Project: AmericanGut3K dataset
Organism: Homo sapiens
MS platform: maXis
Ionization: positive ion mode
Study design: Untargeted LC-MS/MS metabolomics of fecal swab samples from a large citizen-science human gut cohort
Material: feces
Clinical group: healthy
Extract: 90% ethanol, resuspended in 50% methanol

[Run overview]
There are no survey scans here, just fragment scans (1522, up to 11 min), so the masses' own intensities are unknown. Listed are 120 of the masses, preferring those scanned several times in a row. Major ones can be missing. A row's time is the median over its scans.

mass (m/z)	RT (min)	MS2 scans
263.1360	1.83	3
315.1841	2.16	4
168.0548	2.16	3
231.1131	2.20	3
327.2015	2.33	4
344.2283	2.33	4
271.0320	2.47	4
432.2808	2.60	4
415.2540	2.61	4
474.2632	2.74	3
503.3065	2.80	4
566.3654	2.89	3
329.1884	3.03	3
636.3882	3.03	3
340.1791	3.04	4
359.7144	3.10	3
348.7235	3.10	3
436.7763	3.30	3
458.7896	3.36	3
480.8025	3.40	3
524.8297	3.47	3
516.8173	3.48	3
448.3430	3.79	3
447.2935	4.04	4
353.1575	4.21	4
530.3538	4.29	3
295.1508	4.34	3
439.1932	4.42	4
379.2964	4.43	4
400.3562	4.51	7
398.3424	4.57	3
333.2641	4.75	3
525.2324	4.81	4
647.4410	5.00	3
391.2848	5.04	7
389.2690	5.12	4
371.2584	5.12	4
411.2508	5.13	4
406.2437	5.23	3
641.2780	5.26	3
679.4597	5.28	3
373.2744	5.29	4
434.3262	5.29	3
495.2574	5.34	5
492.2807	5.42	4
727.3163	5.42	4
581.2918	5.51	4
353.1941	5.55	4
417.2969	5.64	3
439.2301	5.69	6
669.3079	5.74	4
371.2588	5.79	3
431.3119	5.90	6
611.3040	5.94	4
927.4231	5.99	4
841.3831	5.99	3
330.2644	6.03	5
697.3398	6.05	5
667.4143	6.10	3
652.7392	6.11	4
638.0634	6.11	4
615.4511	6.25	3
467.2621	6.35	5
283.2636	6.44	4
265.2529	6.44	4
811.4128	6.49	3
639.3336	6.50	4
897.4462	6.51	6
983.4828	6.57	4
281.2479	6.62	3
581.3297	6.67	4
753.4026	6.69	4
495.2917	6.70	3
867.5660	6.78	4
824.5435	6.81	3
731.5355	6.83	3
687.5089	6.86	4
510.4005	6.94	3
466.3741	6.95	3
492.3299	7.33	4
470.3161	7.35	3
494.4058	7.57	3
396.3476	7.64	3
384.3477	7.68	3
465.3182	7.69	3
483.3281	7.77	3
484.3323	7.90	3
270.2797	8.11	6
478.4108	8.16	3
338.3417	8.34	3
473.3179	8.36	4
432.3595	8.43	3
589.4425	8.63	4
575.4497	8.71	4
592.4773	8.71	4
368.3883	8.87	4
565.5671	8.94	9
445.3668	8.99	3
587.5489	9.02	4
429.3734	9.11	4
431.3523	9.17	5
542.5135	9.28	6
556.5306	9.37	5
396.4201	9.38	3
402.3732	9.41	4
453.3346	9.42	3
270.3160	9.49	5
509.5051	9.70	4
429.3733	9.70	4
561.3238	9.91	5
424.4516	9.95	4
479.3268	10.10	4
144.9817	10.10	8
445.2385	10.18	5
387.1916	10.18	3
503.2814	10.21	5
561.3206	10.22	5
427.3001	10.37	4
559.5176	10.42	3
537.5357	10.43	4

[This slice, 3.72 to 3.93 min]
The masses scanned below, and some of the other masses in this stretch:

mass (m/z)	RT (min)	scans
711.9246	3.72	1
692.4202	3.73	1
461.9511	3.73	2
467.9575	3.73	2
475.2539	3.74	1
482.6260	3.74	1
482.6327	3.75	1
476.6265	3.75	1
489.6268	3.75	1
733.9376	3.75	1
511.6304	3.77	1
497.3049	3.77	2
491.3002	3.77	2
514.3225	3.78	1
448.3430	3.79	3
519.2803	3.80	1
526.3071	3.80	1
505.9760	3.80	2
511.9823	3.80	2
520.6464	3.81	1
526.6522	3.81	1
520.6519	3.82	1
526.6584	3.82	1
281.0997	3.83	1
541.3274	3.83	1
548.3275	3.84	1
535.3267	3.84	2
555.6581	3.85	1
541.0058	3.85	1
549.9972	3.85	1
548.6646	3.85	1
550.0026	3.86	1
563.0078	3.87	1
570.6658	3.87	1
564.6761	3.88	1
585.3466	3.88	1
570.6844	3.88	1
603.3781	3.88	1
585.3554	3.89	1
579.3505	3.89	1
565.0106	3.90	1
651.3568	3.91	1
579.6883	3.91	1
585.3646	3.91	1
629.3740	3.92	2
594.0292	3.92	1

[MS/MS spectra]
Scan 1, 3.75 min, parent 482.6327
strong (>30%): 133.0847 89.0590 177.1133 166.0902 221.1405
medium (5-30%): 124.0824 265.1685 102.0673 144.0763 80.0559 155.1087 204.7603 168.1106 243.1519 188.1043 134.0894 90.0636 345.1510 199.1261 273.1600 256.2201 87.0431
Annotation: By mass alone: 89.0590 C4H9O2+, 87.0431 C4H7O2+. Commonly read as 89.0590 (polyethylene glycol unit), though other structures fit.

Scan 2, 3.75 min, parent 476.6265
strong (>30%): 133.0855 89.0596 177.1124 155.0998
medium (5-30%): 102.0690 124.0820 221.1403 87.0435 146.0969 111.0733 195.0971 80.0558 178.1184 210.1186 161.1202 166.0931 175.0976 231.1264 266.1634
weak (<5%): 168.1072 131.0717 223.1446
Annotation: By mass alone: 146.0969 C10H12N+, 89.0596 C4H9O2+, 87.0435 C4H7O2+. Commonly read as 89.0596 (polyethylene glycol unit), though other structures fit.

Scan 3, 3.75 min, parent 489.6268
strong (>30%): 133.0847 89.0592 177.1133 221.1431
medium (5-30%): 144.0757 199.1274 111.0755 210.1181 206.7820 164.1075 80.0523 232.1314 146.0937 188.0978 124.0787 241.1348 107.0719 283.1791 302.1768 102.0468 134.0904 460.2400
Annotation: By mass alone: 164.1075 C10H14NO+, 144.0757 C5H10N3O2+, 89.0592 C4H9O2+. Commonly read as 89.0592 (polyethylene glycol unit), though other structures fit.

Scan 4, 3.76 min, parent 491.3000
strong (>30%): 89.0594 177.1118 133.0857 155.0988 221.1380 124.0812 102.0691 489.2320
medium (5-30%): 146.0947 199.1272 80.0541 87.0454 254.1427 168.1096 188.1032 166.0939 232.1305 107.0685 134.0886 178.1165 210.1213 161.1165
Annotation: Ion formula probably C28H43O7+. A better scan would help confirm this. (p = 0.75).
Annotated peaks:
161.1165 C8H17O3+

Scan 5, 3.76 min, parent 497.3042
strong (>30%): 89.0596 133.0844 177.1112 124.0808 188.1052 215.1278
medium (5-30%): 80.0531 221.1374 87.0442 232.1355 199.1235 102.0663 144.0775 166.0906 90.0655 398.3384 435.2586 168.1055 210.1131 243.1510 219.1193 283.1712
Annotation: By mass alone: 89.0596 C4H9O2+, 87.0442 C4H7O2+. Commonly read as 89.0596 (polyethylene glycol unit), though other structures fit.

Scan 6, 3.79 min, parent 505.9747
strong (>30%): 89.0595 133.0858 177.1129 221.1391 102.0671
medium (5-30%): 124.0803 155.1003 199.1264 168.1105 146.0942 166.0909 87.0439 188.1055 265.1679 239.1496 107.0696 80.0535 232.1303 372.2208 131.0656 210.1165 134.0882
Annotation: By mass alone: 107.0696 C4H11O3+, 89.0595 C4H9O2+, 87.0439 C4H7O2+. Commonly read as 89.0595 (polyethylene glycol unit), though other structures fit.

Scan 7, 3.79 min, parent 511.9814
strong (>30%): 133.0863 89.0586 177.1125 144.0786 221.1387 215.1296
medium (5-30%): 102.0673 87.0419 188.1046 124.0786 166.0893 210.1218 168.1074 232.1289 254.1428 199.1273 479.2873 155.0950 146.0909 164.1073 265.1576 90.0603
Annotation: By mass alone: 164.1073 C10H14NO+, 133.0863 C6H13O3+, 89.0586 C4H9O2+. Commonly read as 133.0863 (polyethylene glycol unit), 89.0586 (polyethylene glycol unit), though other structures fit.

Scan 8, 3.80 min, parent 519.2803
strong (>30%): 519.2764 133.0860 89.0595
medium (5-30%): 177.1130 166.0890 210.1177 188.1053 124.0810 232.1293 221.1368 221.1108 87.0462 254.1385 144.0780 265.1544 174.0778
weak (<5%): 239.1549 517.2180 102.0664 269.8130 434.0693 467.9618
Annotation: Likely formula C25H42O11 ([M+H]+, ion C25H43O11+). A better scan would help confirm this. (p = 0.71).
Possible structures for C25H42O11 [M+H]+ (probability):
O=Cc1ccc(OCCOCCOCCOCCOCCOCCOCCOCCOCCO)cc1 0.17
none of these 0.83
Annotated peaks:
89.0595 C4H9O2+
133.0860 C6H13O3+
221.1368 C10H21O5+
519.2764 C25H43O11+ precursor

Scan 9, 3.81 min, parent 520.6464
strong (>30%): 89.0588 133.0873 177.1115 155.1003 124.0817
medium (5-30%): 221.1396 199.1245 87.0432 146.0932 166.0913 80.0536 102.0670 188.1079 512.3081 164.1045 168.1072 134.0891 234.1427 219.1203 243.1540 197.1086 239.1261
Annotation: By mass alone: 89.0588 C4H9O2+, 87.0432 C4H7O2+. Commonly read as 89.0588 (polyethylene glycol unit), though other structures fit.

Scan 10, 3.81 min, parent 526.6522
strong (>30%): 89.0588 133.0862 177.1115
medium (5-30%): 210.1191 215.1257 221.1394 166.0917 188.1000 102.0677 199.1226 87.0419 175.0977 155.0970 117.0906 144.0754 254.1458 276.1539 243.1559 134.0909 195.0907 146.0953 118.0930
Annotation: By mass alone: 146.0953 C10H12N+, 133.0862 C6H13O3+, 89.0588 C4H9O2+. Commonly read as 133.0862 (polyethylene glycol unit), 89.0588 (polyethylene glycol unit), though other structures fit.

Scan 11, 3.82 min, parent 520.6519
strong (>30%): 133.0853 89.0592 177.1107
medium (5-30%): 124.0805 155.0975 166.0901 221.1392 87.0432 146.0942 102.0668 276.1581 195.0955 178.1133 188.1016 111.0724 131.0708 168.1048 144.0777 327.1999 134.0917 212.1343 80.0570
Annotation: By mass alone: 131.0708 C6H11O3+, 89.0592 C4H9O2+, 87.0432 C4H7O2+. Commonly read as 89.0592 (polyethylene glycol unit), though other structures fit.

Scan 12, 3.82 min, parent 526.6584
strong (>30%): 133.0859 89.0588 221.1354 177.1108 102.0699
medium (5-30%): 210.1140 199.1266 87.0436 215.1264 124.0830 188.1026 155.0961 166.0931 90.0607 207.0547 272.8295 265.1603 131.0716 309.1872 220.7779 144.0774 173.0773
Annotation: By mass alone: 133.0859 C6H13O3+, 89.0588 C4H9O2+, 87.0436 C4H7O2+. Commonly read as 133.0859 (polyethylene glycol unit), 89.0588 (polyethylene glycol unit), though other structures fit.

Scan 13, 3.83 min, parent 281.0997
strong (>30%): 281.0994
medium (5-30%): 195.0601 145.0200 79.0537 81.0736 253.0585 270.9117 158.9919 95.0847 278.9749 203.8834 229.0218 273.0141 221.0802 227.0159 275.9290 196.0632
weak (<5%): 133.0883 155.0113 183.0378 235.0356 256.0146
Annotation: Ion formula probably C12H18NaO6+. A better scan would help confirm this.

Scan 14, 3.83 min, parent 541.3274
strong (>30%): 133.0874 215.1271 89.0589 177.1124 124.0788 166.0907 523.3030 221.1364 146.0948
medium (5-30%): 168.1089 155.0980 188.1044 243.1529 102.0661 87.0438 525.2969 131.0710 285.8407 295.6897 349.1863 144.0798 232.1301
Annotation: By mass alone: 144.0798 C10H10N+, 131.0710 C6H11O3+, 89.0589 C4H9O2+, 87.0438 C4H7O2+. Commonly read as 89.0589 (polyethylene glycol unit), though other structures fit.

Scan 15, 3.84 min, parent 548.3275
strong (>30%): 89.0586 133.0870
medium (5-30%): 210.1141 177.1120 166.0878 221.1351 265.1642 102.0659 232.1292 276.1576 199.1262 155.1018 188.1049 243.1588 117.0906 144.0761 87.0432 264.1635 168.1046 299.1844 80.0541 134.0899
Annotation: Ion formula probably C23H50NO13+. A better scan would help confirm this.

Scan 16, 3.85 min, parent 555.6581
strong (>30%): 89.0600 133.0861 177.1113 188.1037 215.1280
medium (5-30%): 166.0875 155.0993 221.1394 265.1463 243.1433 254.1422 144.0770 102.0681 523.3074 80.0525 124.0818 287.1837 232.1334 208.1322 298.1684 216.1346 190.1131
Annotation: By mass alone: 133.0861 C6H13O3+, 89.0600 C4H9O2+. Commonly read as 133.0861 (polyethylene glycol unit), 89.0600 (polyethylene glycol unit), though other structures fit.

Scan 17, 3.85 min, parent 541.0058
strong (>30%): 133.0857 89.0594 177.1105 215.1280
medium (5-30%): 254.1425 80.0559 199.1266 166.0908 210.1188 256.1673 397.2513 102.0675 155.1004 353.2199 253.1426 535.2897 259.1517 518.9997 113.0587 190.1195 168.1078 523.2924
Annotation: By mass alone: 89.0594 C4H9O2+. Commonly read as 89.0594 (polyethylene glycol unit), though other structures fit.

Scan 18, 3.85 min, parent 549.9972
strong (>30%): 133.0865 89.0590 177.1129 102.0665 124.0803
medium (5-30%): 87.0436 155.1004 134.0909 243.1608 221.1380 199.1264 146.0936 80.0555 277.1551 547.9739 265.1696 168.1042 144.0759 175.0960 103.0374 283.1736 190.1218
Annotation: By mass alone: 144.0759 C5H10N3O2+, 133.0865 C6H13O3+, 89.0590 C4H9O2+, 87.0436 C4H7O2+. Commonly read as 133.0865 (polyethylene glycol unit), 89.0590 (polyethylene glycol unit), though other structures fit.

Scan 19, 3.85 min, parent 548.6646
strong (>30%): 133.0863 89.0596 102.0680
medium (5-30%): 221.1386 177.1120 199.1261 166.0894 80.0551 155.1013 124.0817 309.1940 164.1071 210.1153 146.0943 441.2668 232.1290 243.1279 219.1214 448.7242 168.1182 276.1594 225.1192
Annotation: By mass alone: 164.1071 C10H14NO+, 133.0863 C6H13O3+, 89.0596 C4H9O2+. Commonly read as 133.0863 (polyethylene glycol unit), 89.0596 (polyethylene glycol unit), though other structures fit.

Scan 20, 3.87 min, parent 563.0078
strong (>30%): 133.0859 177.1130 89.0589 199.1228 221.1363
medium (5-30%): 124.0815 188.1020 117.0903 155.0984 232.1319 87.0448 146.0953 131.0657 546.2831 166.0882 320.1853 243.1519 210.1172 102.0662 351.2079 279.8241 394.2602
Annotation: By mass alone: 133.0859 C6H13O3+, 89.0589 C4H9O2+, 87.0448 C4H7O2+. Commonly read as 133.0859 (polyethylene glycol unit), 89.0589 (polyethylene glycol unit), though other structures fit.

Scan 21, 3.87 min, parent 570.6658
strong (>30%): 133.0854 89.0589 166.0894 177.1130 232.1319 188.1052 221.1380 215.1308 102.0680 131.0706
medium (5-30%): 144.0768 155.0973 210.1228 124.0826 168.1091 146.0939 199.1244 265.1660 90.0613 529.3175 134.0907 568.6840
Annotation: By mass alone: 131.0706 C6H11O3+, 89.0589 C4H9O2+. Commonly read as 89.0589 (polyethylene glycol unit), though other structures fit.

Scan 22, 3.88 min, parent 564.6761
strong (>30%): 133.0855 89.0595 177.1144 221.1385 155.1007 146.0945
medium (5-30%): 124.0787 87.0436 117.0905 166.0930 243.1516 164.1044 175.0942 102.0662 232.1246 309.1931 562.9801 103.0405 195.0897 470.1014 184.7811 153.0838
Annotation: By mass alone: 89.0595 C4H9O2+, 87.0436 C4H7O2+. Commonly read as 89.0595 (polyethylene glycol unit), though other structures fit.

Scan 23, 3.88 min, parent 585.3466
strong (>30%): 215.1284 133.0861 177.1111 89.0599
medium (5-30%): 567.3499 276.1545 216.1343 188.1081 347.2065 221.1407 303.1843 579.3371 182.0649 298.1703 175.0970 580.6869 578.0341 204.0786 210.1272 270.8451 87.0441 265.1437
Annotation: Likely formula C27H52O13 ([M+H]+, ion C27H53O13+). (p = 0.75).
Possible structures for C27H52O13 [M+H]+ (probability):
C#CCOCCOCCOCCOCCOCCOCCOCCOCCOCCOCCOCCOCCO 0.48
none of these 0.52
Annotated peaks:
87.0441 C4H7O2+
89.0599 C4H9O2+
133.0861 C6H13O3+
175.0970 C8H15O4+
177.1111 C8H17O4+
204.0786 C12H12O3+•
215.1284 C11H19O4+
265.1437 C15H21O4+
298.1703 C23H22+•
347.2065 C17H31O7+

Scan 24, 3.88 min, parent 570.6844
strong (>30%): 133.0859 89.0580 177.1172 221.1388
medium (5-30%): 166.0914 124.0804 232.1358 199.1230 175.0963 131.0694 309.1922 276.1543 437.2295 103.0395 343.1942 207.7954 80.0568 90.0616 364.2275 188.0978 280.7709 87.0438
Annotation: By mass alone: 133.0859 C6H13O3+, 103.0395 C4H7O3+, 87.0438 C4H7O2+. Commonly read as 133.0859 (polyethylene glycol unit), though other structures fit.

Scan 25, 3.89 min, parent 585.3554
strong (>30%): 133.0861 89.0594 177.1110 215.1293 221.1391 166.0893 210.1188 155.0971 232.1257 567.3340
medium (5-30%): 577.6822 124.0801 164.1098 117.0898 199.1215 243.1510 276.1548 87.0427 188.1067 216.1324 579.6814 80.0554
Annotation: By mass alone: 133.0861 C6H13O3+, 89.0594 C4H9O2+. Commonly read as 133.0861 (polyethylene glycol unit), 89.0594 (polyethylene glycol unit), though other structures fit.

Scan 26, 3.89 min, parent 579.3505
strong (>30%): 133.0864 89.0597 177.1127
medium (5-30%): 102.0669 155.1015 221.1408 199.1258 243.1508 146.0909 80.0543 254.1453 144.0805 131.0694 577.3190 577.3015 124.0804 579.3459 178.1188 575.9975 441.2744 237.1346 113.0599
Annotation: Ion formula probably C32H51O9+. A better scan would help confirm this. (p = 0.86).
Annotated peaks:
113.0599 C6H9O2+
131.0694 C6H11O3+
579.3459 C32H51O9+ precursor

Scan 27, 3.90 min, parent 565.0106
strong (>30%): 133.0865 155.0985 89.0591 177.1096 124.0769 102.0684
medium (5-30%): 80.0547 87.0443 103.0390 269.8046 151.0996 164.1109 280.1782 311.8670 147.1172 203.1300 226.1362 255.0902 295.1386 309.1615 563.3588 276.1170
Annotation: By mass alone: 147.1172 C11H15+, 133.0865 C6H13O3+, 103.0390 C4H7O3+, 89.0591 C4H9O2+, 87.0443 C4H7O2+. Commonly read as 133.0865 (polyethylene glycol unit), 89.0591 (polyethylene glycol unit), though other structures fit.

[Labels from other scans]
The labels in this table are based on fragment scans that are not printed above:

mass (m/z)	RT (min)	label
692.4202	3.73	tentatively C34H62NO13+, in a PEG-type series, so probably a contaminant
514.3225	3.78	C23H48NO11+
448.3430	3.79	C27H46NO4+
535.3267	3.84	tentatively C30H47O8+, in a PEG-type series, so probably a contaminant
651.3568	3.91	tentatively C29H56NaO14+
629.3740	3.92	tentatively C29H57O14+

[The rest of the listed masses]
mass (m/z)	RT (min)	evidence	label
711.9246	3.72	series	likely a PEG-type polymer or detergent, one of a series 44.026 Da apart in neutral mass
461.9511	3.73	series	likely a PEG-type polymer or detergent, one of a series 44.026 Da apart in neutral mass
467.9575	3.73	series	likely a PEG-type polymer or detergent, one of a series 44.026 Da apart in neutral mass
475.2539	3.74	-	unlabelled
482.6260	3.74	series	likely a PEG-type polymer or detergent, one of a series 44.026 Da apart in neutral mass
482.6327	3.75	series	likely a PEG-type polymer or detergent, one of a series 44.026 Da apart in neutral mass
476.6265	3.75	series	likely a PEG-type polymer or detergent, one of a series 44.026 Da apart in neutral mass
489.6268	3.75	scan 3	unlabelled
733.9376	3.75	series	likely a PEG-type polymer or detergent, one of a series 44.026 Da apart in neutral mass
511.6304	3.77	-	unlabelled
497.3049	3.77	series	likely a PEG-type polymer or detergent, one of a series 44.026 Da apart in neutral mass
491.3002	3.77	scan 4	tentatively C28H43O7+, in a PEG-type series, so probably a contaminant
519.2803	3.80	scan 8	probably C25H42O11 [M+H]+
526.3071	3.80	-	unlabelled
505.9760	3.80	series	likely a PEG-type polymer or detergent, one of a series 44.026 Da apart in neutral mass
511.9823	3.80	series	likely a PEG-type polymer or detergent, one of a series 44.026 Da apart in neutral mass
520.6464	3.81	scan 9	unlabelled
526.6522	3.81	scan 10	unlabelled
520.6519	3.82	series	likely a PEG-type polymer or detergent, one of a series 44.026 Da apart in neutral mass
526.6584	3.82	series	likely a PEG-type polymer or detergent, one of a series 44.026 Da apart in neutral mass
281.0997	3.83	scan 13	tentatively C12H18NaO6+
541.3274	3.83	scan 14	unlabelled
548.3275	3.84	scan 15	tentatively C23H50NO13+
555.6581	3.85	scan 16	unlabelled
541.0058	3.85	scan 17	unlabelled
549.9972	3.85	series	likely a PEG-type polymer or detergent, one of a series 44.026 Da apart in neutral mass
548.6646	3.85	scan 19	unlabelled
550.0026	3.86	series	likely a PEG-type polymer or detergent, one of a series 44.026 Da apart in neutral mass
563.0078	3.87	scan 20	unlabelled
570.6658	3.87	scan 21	unlabelled
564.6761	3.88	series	likely a PEG-type polymer or detergent, one of a series 44.026 Da apart in neutral mass
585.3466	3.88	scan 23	probably C27H52O13 [M+H]+
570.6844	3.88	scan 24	unlabelled
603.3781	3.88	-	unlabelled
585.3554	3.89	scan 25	unlabelled
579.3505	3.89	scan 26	tentatively C32H51O9+, in a PEG-type series, so probably a contaminant
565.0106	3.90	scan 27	unlabelled
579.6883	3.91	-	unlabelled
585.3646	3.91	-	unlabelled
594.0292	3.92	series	likely a PEG-type polymer or detergent, one of a series 44.026 Da apart in neutral mass